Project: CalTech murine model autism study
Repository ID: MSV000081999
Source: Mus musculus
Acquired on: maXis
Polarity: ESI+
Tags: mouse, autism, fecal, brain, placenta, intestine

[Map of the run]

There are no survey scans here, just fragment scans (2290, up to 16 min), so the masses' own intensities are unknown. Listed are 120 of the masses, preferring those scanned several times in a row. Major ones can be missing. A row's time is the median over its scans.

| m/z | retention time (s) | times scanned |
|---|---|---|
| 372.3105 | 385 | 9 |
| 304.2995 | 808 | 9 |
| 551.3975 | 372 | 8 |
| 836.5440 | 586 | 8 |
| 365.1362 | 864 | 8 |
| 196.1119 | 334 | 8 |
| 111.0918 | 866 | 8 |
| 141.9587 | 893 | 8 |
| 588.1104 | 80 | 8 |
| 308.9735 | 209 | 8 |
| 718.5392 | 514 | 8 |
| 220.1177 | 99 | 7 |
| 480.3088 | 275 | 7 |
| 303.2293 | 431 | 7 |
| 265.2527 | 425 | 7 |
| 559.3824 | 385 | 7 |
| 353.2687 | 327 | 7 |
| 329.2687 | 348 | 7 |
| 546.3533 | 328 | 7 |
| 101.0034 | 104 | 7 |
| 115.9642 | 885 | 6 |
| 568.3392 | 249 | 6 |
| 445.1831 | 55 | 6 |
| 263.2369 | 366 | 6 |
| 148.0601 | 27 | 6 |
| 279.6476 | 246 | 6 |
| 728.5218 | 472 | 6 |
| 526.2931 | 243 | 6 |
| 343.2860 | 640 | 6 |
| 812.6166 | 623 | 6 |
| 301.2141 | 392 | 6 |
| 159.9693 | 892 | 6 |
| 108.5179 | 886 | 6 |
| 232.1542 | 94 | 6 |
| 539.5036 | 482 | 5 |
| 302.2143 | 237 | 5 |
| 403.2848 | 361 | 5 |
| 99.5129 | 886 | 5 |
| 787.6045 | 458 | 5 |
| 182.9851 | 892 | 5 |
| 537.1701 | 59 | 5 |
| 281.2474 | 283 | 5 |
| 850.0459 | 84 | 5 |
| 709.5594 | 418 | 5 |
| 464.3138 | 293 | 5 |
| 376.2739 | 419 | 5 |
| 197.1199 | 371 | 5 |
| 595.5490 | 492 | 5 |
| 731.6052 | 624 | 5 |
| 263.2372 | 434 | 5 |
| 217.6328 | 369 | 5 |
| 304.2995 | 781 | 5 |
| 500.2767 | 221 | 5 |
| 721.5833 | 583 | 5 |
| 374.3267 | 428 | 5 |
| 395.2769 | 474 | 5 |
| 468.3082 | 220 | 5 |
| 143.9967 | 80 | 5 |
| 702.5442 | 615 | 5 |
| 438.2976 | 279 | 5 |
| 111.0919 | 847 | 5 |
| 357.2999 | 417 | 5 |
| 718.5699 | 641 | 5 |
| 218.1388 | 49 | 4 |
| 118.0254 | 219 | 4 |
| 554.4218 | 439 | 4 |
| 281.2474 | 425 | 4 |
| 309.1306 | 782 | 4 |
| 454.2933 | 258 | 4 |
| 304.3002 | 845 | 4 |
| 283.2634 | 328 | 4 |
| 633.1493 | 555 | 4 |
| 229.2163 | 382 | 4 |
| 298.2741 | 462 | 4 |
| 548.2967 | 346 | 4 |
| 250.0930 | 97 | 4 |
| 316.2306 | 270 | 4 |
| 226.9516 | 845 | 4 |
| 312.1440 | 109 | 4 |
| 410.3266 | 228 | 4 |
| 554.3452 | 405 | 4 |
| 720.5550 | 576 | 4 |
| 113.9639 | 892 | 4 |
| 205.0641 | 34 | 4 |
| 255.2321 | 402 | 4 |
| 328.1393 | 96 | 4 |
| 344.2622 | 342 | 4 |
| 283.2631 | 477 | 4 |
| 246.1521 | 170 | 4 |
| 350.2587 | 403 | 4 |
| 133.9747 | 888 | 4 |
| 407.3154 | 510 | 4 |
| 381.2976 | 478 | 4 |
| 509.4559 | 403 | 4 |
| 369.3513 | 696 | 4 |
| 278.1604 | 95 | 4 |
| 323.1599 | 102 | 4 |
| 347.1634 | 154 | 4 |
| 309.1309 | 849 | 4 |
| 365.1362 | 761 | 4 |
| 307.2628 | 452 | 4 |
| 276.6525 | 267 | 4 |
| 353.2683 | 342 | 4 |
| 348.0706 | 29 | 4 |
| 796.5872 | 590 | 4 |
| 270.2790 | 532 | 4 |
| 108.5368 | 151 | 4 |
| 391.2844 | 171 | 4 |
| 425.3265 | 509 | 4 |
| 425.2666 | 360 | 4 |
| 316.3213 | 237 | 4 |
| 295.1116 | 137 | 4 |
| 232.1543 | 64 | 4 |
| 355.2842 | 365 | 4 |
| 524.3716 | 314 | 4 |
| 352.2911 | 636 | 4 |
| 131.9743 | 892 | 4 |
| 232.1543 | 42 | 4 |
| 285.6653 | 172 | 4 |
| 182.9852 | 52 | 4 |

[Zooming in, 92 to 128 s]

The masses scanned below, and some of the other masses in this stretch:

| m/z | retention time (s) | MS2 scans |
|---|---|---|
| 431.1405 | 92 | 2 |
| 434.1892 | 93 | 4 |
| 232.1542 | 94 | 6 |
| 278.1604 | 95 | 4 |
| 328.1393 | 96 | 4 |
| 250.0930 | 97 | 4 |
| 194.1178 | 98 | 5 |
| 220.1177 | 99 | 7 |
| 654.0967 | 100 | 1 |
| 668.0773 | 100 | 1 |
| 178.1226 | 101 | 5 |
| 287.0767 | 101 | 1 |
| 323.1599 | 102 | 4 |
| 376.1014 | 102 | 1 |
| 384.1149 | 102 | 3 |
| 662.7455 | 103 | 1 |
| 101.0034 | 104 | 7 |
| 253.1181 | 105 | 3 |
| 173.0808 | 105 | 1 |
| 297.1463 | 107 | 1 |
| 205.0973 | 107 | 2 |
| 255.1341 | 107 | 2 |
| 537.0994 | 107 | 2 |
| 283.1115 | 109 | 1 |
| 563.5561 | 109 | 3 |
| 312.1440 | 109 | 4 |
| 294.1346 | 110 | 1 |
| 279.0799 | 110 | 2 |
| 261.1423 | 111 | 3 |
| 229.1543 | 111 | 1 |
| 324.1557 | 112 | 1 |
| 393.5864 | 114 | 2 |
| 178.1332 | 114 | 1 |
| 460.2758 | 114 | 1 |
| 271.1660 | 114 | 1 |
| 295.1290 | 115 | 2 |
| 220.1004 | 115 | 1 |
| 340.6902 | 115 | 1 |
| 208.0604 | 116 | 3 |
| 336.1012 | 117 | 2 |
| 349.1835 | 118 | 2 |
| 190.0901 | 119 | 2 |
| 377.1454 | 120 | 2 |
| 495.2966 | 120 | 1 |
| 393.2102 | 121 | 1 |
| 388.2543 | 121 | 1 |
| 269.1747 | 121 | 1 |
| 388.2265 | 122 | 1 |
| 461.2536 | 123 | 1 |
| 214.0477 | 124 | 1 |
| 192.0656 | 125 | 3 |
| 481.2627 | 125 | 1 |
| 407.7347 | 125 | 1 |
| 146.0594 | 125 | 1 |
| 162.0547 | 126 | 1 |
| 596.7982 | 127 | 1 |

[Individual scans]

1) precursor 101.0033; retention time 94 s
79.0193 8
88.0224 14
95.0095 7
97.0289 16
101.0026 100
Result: Ion formula probably C2H6NaOS+. Possibly formed in the source.

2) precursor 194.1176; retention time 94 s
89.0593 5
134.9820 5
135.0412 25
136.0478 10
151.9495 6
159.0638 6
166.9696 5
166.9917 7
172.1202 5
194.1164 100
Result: Ion formula probably C11H16NO2+.

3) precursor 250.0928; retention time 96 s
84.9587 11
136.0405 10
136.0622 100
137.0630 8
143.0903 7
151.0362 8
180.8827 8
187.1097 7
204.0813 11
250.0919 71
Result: By mass alone: 136.0622 C5H6N5+.

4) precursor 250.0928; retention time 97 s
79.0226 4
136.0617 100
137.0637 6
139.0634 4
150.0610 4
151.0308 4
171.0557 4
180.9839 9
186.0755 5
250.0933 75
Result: C10H12N5O3+; most likely C10H11N5O3 as [M+H]+. No structure assigned. This scan alone may not settle the call. Confidence 0.72.
Assigned peaks: 136.0617 = C5H6N5+; 250.0933 = C10H12N5O3+ (precursor)

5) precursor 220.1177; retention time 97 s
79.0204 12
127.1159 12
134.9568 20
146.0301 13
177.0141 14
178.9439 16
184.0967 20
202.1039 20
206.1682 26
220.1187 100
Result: Ion formula probably C9H18NO5+. Some main peaks are unassigned, so the spectrum may be mixed.

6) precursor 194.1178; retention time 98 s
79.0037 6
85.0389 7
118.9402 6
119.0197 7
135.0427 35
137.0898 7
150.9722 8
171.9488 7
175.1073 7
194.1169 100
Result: The ion is C11H16NO2+. This scan alone may not settle the call.

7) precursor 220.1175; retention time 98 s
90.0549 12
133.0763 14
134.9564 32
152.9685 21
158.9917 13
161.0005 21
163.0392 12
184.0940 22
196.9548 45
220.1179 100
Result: Ion formula probably C9H18NO5+. Some main peaks are unassigned, so the spectrum may be mixed.

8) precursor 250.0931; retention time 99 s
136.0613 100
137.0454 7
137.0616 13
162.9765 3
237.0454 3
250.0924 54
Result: Ion formula probably C10H12N5O3+. Confidence 0.56.
Assigned peaks: 136.0613 = C5H6N5+; 137.0454 = C5H5N4O+; 250.0924 = C10H12N5O3+ (precursor)

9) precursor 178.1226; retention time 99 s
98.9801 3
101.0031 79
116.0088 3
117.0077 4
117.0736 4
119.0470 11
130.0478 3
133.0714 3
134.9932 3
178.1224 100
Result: Ion formula probably C11H16NO+. This scan alone may not settle the call.

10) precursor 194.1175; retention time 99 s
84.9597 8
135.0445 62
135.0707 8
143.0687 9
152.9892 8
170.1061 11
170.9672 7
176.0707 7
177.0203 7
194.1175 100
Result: Ion formula probably C11H16NO2+.

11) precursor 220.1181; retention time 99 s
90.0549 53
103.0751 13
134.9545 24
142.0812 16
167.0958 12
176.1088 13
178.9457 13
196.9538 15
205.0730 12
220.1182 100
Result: [M+H]+ of C9H17NO5; best candidate, uncertain: pantothenic acid, CC(C)(CO)C(O)C(=O)NCCC(=O)O.

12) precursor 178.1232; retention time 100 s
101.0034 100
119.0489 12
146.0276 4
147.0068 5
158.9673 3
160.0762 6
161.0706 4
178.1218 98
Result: Ion formula probably C11H16NO+. This scan alone may not settle the call.

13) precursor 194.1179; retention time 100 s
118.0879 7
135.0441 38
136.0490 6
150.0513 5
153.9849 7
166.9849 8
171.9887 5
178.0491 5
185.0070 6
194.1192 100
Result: Ion formula probably C11H16NO2+.

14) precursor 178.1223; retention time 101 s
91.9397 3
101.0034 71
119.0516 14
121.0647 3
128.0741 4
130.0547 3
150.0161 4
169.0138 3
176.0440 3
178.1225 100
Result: The ion is C11H16NO+. This scan alone may not settle the call.

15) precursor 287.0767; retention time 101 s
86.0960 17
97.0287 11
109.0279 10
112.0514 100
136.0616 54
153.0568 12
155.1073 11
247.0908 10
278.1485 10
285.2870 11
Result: By mass alone: 97.0287 C5H5O2+, 86.0960 C5H12N+.

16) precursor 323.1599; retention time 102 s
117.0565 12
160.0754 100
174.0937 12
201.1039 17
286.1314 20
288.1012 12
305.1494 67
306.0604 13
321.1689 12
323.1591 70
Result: Ion formula probably C16H23N2O5+. Confidence 0.77.
Assigned peaks: 117.0565 = C8H7N+•; 160.0754 = C10H10NO+; 286.1314 = C16H18N2O3+•; 305.1494 = C16H21N2O4+; 323.1591 = C16H23N2O5+ (precursor)

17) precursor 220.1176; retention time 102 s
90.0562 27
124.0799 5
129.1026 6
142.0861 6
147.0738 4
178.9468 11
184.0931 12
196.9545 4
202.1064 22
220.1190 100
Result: The ion is C9H18NO5+.

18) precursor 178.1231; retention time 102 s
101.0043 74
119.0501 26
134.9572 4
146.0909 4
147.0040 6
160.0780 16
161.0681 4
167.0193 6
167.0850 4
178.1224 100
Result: Ion formula probably C11H16NO+. This scan alone may not settle the call.

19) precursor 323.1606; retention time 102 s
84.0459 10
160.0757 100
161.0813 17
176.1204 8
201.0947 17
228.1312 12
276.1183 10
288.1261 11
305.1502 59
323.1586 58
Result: Losses from the precursor: H2O to 305.1502. Ranked ion formulas (unconfirmed): C16H23N2O5+, score 0.56. Top candidate: [M+H]+ of C16H22N2O5. If C16H23N2O5+: assigned ions: 305.1502 C16H21N2O4+, 160.0757 C10H10NO+.

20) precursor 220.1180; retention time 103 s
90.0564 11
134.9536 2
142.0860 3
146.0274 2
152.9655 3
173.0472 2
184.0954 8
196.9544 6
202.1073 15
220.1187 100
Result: [M+H]+ of C9H17NO5; best candidate, uncertain: pantothenic acid, CC(C)(CO)C(O)C(=O)NCCC(=O)O.

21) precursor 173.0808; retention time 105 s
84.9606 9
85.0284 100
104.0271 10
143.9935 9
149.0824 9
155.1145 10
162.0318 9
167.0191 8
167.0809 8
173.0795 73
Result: By mass alone: 149.0824 C7H9N4+, 85.0284 C4H5O2+.

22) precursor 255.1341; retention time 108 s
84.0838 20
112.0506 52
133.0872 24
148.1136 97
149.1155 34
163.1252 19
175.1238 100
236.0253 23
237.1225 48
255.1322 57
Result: No confident match or formula.

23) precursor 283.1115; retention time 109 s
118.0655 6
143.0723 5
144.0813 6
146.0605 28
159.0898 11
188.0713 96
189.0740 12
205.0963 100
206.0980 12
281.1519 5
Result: By mass alone: 144.0813 C10H10N+, 118.0655 C8H8N+.

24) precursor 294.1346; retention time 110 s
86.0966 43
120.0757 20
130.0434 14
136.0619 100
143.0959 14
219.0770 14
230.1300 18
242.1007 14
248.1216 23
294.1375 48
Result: Ion formula probably C15H20NO5+. This ion alone may not settle the call.

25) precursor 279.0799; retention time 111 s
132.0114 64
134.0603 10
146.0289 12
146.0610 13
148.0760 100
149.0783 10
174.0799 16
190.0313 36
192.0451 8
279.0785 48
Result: [M+H]+ of C13H14N2O3S; best candidate, uncertain: O=C(O)C1CSC(Cc2c[nH]c3ccc(O)cc23)N1. Confidence 0.67. Likely class: Carboxylic acids and derivatives.
Assigned peaks: 132.0114 = C4H6NO2S+; 134.0603 = C8H8NO+; 146.0610 = C9H8NO+; 148.0760 = C9H10NO+; 174.0799 = C10H10N2O+•; 279.0785 = C13H15N2O3S+ (precursor)
Ranked candidates for C13H14N2O3S [M+H]+: O=C(O)C1CSC(Cc2c[nH]c3ccc(O)cc23)N1, p=0.67; not listed, p=0.33

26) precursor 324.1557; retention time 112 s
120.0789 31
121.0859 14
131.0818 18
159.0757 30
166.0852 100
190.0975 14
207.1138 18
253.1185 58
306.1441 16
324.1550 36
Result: Ion formula probably C15H22N3O5+. Confidence 0.58.
Assigned peaks: 121.0859 = C5H13O3+; 131.0818 = C5H11N2O2+; 159.0757 = C6H11N2O3+; 190.0975 = C10H12N3O+; 207.1138 = C11H15N2O2+; 253.1185 = C12H17N2O4+; 306.1441 = C15H20N3O4+; 324.1550 = C15H22N3O5+ (precursor)
Ranked candidates for C15H21N3O5 [M+H]+: Ala-Ser-Phe, CC(N)C(=O)NC(CO)C(=O)NC(Cc1ccccc1)C(=O)O, p=0.36; Ser-Ala-Phe, CC(NC(=O)C(N)CO)C(=O)NC(Cc1ccccc1)C(=O)O, p=0.07; Thr-Gly-Phe, CC(O)C(N)C(=O)NCC(=O)NC(Cc1ccccc1)C(=O)O, p=0.04; Gly-Thr-Phe, CC(O)C(NC(=O)CN)C(=O)NC(Cc1ccccc1)C(=O)O, p=0.04; not listed, p=0.49

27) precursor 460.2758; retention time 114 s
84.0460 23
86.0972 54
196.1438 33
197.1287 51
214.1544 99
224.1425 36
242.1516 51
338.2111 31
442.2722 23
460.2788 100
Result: Ion formula probably C20H38N5O7+. Confidence 0.53.
Assigned peaks: 86.0972 = C5H12N+; 196.1438 = C10H18N3O+; 197.1287 = C10H17N2O2+; 214.1544 = C10H20N3O2+; 460.2788 = C20H38N5O7+ (precursor)

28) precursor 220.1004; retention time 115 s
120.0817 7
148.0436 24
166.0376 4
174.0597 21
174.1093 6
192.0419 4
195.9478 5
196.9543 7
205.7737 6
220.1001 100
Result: Losses from the precursor: C2H6O to 174.0597.

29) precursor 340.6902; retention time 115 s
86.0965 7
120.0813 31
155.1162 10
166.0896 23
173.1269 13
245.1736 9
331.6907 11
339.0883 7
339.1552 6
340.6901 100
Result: By mass alone: 120.0813 C8H10N+, 86.0965 C5H12N+.

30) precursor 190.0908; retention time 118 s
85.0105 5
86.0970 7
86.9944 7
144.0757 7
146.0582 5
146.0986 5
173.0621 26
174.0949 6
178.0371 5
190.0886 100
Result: By mass alone: 86.0970 C5H12N+.

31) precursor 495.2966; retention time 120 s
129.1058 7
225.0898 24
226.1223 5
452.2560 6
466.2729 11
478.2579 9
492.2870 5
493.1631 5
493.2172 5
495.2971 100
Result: The ion is C28H39N4O4+. This scan alone may not settle the call.

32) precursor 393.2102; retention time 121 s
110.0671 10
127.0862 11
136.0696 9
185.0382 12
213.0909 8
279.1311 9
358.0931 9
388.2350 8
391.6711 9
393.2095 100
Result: Ion formula probably C16H34NaO9+. This ion alone may not settle the call.

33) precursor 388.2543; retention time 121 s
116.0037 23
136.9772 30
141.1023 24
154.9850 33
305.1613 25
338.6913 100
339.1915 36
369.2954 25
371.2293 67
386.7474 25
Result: The ion is C16H38NO9+. This scan alone may not settle the call.

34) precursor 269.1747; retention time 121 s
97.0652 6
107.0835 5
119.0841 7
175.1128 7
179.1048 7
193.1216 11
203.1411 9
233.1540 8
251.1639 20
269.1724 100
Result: Losses from the precursor: H2O to 251.1639, 2 H2O to 233.1540. By mass alone: 97.0652 C6H9O+.

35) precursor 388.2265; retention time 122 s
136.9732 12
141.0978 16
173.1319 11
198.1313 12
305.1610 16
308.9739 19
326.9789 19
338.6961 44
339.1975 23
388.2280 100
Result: Unknown.

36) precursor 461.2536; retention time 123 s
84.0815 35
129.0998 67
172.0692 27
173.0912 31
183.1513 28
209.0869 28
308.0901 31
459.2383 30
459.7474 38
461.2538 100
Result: By mass alone: 84.0815 C5H10N+.

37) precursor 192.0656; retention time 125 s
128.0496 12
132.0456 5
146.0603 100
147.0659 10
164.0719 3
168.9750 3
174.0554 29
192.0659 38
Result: [M+H]+ of C10H9NO3; best candidate, uncertain: (2-oxo-2,3-dihydro-1H-indol-3-yl)acetic acid, O=C(O)CC1C(O)=Nc2ccccc21. This scan alone may not settle the call. Confidence 0.57.
Assigned peaks: 128.0496 = C9H6N+; 146.0603 = C9H8NO+; 174.0554 = C10H8NO2+; 192.0659 = C10H10NO3+ (precursor)
Ranked candidates for C10H9NO3 [M+H]+: (2-oxo-2,3-dihydro-1H-indol-3-yl)acetic acid, O=C(O)CC1C(O)=Nc2ccccc21, p=0.57; 5-hydroxyindole-3-acetic acid, O=C(O)Cc1c[nH]c2ccc(O)cc12, p=0.04; not listed, p=0.39

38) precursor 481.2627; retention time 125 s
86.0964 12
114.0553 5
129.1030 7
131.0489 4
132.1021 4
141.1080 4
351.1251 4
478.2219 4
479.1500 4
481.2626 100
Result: By mass alone: 132.1021 C6H14NO2+, 129.1030 C6H13N2O+, 114.0553 C5H8NO2+, 86.0964 C5H12N+.

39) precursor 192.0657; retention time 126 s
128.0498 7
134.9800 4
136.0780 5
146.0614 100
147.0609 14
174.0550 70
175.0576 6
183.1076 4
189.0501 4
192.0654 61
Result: The ion is C10H10NO3+. This scan alone may not settle the call.

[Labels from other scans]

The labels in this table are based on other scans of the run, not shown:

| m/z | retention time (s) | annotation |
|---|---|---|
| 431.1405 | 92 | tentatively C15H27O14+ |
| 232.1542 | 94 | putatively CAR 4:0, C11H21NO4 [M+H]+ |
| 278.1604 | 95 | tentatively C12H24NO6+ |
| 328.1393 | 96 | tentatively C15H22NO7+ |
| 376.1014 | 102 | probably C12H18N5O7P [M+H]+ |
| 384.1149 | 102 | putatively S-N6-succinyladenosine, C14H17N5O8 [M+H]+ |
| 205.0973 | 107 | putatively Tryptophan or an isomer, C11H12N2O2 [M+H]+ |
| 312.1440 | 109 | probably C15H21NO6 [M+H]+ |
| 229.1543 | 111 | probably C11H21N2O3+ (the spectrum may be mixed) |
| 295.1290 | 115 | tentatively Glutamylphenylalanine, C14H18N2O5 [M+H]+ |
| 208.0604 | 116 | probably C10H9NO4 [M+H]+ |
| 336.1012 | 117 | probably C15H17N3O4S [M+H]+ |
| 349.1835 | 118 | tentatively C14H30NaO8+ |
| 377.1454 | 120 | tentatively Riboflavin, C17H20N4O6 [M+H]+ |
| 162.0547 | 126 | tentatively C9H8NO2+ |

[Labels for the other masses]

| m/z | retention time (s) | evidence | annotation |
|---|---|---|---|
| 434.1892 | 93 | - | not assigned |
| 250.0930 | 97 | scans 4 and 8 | probably C10H11N5O3 [M+H]+ |
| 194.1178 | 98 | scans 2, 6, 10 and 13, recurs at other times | tentatively C11H16NO2+ (perhaps background, or a peak's tail) |
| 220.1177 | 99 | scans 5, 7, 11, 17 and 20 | tentatively pantothenic acid, C9H17NO5 [M+H]+ |
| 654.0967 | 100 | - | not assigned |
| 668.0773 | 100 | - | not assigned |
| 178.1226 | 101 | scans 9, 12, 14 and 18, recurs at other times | tentatively C11H16NO+ (perhaps background, or a peak's tail) |
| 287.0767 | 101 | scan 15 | not assigned |
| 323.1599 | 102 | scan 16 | tentatively C16H23N2O5+ |
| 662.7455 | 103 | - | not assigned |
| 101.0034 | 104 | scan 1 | tentatively C2H6NaOS+ |
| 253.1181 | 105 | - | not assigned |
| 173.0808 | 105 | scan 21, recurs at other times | not assigned (perhaps background, or a peak's tail) |
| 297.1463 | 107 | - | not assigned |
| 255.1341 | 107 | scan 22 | not assigned |
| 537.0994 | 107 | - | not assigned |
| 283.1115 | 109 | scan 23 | not assigned |
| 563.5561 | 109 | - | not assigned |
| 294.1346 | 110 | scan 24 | tentatively C15H20NO5+ |
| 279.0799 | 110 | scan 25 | tentatively O=C(O)C1CSC(Cc2c[nH]c3ccc(O)cc23)N1, C13H14N2O3S [M+H]+ |
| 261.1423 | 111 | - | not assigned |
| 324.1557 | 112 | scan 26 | tentatively C15H22N3O5+ |
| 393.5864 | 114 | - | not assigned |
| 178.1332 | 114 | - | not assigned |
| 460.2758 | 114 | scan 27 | tentatively C20H38N5O7+ |
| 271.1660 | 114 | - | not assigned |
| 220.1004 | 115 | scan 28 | not assigned |
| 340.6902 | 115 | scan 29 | not assigned |
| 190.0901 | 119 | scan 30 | not assigned |
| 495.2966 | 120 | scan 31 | probably C28H39N4O4+ |
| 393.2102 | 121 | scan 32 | tentatively C16H34NaO9+ |
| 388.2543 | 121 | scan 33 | probably C16H38NO9+ |
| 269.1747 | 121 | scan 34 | not assigned |
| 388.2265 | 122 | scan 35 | not assigned |
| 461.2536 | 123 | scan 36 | not assigned |
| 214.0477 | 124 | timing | probably [M+Na]+ of the molecule that gives 192.0656 (tentatively (2-oxo-2,3-dihydro-1H-indol-3-yl)acetic acid) |
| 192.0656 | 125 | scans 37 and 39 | tentatively (2-oxo-2,3-dihydro-1H-indol-3-yl)acetic acid, C10H9NO3 [M+H]+ |
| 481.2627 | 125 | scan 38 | not assigned |
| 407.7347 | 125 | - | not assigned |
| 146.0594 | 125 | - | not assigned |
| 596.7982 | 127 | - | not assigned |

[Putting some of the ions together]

- At 125 s, 2 masses probably come from one molecule, tentatively (2-oxo-2,3-dihydro-1H-indol-3-yl)acetic acid (C10H9NO3): 192.0656 [M+H]+ and 214.0477 [M+Na]+.